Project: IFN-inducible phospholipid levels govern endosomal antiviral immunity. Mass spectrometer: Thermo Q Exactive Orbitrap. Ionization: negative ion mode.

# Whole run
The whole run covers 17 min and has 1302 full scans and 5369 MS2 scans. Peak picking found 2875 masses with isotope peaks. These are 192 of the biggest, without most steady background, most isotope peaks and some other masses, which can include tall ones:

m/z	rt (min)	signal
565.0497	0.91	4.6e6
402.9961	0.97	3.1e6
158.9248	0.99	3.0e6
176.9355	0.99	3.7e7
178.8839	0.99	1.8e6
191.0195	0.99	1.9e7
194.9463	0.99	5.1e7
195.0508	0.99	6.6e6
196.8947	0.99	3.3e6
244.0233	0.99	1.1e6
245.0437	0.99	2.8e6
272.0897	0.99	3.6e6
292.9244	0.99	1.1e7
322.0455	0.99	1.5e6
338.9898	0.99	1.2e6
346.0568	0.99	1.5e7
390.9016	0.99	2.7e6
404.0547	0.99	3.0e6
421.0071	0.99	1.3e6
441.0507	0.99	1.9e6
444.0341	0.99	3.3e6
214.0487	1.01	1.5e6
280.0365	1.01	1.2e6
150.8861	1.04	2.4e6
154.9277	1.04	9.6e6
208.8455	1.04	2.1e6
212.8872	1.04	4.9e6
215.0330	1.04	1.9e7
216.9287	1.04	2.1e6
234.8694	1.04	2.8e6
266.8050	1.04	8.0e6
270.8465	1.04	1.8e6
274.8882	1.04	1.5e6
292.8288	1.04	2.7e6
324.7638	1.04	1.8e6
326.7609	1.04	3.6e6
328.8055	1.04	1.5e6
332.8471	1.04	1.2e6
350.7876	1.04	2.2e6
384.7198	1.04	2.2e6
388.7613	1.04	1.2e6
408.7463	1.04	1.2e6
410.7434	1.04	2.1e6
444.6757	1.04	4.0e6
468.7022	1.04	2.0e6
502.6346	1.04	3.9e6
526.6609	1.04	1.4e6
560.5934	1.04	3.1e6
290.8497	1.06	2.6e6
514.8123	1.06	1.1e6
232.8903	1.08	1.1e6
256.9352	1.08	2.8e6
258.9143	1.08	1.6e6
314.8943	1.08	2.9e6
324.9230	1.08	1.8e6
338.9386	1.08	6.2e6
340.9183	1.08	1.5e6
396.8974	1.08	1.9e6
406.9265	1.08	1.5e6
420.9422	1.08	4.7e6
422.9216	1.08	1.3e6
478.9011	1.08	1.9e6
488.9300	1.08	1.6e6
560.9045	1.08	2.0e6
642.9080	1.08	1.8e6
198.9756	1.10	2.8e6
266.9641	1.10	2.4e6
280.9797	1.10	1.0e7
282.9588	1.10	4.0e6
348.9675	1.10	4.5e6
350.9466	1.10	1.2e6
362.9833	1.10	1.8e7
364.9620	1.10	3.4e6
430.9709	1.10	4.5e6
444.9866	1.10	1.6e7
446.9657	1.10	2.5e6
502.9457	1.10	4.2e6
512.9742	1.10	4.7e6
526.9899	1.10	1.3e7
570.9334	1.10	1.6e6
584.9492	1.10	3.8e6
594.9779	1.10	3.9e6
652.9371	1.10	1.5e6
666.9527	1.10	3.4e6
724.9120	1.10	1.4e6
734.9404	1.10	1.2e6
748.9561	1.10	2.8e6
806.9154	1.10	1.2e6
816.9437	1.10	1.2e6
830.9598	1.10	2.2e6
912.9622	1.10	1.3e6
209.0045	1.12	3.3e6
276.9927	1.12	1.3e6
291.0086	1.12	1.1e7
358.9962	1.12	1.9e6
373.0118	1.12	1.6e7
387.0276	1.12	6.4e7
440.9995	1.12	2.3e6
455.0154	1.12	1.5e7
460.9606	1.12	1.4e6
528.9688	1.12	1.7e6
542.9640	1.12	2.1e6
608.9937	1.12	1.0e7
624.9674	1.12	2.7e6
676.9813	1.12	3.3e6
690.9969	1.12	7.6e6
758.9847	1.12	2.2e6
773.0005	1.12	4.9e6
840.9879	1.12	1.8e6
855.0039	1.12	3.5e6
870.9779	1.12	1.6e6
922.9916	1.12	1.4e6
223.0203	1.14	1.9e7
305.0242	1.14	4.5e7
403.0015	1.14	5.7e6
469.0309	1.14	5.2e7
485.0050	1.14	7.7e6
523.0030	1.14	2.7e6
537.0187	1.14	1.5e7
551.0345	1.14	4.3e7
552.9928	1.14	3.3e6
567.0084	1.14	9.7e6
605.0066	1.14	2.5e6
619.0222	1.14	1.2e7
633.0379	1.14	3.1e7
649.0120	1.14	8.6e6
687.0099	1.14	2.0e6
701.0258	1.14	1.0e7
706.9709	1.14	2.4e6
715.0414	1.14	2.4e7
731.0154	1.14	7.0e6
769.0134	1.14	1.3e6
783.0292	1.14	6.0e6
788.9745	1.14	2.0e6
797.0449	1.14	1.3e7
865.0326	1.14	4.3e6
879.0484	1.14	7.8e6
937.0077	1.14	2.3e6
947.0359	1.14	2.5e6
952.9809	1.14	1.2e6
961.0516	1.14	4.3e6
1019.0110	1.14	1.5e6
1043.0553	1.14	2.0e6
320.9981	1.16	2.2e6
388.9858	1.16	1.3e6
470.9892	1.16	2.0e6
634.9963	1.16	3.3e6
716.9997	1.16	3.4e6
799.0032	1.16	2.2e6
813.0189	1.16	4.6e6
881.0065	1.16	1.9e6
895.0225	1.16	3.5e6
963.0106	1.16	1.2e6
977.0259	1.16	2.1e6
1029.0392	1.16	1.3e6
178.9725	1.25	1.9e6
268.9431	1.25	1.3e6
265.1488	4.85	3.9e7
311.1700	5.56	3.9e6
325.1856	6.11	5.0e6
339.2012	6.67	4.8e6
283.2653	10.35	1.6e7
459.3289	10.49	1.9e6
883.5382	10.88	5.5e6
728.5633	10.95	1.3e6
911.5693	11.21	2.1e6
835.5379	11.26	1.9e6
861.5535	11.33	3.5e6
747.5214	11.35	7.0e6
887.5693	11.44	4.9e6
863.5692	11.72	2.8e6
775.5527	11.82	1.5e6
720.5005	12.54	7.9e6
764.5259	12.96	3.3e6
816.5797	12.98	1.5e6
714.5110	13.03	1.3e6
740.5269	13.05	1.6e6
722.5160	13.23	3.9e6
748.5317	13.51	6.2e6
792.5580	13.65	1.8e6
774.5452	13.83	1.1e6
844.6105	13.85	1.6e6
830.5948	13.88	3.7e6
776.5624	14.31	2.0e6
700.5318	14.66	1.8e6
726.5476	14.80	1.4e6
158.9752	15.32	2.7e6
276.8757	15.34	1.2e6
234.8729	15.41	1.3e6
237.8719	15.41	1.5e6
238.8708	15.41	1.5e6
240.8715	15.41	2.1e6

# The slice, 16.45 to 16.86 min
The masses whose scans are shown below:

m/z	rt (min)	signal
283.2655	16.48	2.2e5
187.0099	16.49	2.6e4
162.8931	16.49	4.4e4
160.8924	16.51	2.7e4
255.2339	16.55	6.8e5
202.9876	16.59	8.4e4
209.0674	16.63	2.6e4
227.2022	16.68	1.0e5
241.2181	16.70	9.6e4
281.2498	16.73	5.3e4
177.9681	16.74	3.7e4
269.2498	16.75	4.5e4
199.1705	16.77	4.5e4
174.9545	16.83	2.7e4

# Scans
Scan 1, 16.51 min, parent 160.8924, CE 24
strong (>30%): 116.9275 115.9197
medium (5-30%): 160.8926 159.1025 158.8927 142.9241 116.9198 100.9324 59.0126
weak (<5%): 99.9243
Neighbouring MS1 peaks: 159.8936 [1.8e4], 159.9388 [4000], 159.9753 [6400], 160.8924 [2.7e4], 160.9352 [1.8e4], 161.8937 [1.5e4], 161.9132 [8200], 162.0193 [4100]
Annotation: Reads as inorganic or metal-containing ion.

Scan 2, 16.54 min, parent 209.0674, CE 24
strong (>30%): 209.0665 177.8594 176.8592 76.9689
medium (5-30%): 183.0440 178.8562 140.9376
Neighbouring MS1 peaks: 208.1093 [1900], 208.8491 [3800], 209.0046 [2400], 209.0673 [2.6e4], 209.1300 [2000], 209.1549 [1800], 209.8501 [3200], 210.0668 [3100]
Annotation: Reads as inorganic or metal-containing ion.

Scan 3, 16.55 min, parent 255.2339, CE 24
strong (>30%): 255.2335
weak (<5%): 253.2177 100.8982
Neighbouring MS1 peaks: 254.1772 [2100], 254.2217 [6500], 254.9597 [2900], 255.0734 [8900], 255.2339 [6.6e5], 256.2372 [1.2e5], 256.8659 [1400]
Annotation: Composition C16H31O2-; not identified further. This scan alone may not settle the call.

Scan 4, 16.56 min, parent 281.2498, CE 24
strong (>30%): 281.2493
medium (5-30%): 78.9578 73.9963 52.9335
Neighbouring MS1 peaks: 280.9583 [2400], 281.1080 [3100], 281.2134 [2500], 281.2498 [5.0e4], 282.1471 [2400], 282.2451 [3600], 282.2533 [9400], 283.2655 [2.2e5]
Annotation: Composition C18H33O2-; not identified further.

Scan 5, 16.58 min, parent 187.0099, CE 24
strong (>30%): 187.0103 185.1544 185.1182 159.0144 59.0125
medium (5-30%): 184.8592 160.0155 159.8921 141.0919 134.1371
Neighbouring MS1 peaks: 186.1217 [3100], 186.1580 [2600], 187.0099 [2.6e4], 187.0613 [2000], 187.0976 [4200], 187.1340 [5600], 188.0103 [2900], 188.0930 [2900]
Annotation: Mass differences fit CO to 159.0144.

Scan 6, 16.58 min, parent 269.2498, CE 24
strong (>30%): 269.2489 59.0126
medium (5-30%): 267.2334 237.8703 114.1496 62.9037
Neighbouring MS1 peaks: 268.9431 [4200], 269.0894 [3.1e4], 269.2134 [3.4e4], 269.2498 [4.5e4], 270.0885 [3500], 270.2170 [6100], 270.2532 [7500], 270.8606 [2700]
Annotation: Composition C17H33O2-; not identified further. The spectrum may be mixed.

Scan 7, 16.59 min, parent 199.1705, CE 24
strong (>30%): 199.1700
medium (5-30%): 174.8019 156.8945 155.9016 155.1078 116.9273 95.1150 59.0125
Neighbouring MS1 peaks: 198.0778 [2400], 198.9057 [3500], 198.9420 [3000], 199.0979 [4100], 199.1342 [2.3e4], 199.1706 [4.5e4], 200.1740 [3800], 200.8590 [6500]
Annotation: Ion formula probably C12H23O2-. This scan alone may not settle the call.

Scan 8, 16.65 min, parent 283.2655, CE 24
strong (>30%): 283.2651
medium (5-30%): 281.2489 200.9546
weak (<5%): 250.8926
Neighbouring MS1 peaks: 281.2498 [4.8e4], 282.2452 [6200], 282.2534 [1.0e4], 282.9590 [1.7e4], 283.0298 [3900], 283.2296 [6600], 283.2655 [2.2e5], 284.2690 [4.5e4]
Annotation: Composition C18H35O2-; not identified further.

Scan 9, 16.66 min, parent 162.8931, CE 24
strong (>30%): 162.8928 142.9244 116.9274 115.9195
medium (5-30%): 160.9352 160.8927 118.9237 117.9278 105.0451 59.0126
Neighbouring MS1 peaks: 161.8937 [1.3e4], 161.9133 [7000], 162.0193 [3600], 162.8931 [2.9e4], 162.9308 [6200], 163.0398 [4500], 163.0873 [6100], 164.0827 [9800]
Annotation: Reads as inorganic or metal-containing ion. The spectrum may be mixed.

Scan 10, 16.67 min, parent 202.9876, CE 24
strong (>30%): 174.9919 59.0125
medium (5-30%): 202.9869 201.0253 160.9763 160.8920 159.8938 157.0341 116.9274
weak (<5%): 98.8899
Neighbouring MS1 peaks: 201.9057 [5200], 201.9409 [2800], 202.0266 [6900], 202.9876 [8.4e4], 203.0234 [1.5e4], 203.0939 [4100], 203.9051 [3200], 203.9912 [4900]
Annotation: Mass differences fit CO to 174.9919, C2H2O to 160.9763.

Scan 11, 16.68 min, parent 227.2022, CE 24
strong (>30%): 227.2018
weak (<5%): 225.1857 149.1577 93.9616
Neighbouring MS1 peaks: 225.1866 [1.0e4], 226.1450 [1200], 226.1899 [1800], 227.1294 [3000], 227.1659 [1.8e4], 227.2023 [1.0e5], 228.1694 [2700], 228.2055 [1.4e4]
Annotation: Ion formula probably C14H27O2-. This scan alone may not settle the call.

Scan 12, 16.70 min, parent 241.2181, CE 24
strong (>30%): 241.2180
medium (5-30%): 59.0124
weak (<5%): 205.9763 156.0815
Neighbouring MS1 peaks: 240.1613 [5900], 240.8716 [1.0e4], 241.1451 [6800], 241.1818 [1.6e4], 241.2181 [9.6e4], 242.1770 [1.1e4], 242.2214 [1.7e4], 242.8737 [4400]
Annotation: Ion formula probably C15H29O2-. This scan alone may not settle the call.

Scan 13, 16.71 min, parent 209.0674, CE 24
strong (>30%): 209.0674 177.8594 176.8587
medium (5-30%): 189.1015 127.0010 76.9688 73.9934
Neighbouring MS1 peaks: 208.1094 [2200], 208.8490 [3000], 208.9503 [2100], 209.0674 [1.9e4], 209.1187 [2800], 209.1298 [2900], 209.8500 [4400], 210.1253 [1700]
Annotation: Reads as inorganic or metal-containing ion.

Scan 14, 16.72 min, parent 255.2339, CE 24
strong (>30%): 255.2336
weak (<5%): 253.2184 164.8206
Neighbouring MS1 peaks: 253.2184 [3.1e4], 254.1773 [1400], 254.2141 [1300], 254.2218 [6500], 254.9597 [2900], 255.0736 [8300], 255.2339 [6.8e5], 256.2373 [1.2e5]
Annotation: Ion C16H31O2-, likely [M-H]- of C16H32O2; structure open.

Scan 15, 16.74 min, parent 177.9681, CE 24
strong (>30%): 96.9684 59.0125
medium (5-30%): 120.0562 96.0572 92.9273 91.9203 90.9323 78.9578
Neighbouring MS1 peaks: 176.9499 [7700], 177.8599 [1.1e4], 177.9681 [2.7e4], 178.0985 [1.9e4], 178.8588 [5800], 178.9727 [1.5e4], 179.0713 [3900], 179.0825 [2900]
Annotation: Reads as inorganic or metal-containing ion. The spectrum may be mixed.

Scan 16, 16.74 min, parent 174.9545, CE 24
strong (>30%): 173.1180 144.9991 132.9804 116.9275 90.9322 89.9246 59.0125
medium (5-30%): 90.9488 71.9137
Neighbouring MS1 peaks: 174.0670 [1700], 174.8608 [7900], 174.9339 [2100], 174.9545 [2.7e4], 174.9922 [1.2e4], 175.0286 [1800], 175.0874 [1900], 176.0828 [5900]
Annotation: Reads as inorganic or metal-containing ion. This scan alone may not settle the call. The spectrum may be mixed.

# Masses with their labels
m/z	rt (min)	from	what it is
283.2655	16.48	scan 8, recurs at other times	probably C18H35O2- (perhaps background, or a peak's tail)
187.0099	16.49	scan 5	no label
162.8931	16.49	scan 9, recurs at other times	probably an inorganic or metal-containing ion (perhaps background, or a peak's tail)
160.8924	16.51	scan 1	probably an inorganic or metal-containing ion
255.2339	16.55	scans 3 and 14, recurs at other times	probably C16H32O2 [M-H]- (perhaps background, or a peak's tail)
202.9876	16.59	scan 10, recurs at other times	no label (perhaps background, or a peak's tail)
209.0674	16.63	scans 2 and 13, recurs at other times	probably an inorganic or metal-containing ion (perhaps background, or a peak's tail)
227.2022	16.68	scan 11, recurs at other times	tentatively C14H27O2- (perhaps background, or a peak's tail)
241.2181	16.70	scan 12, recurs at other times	tentatively C15H29O2- (perhaps background, or a peak's tail)
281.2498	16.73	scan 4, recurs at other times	probably C18H33O2- (perhaps background, or a peak's tail)
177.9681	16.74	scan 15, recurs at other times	probably an inorganic or metal-containing ion (perhaps background, or a peak's tail)
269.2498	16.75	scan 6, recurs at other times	probably C17H33O2- (the spectrum may be mixed) (perhaps background, or a peak's tail)
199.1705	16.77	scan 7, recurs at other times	tentatively C12H23O2- (perhaps background, or a peak's tail)
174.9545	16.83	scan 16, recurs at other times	probably an inorganic or metal-containing ion (perhaps background, or a peak's tail)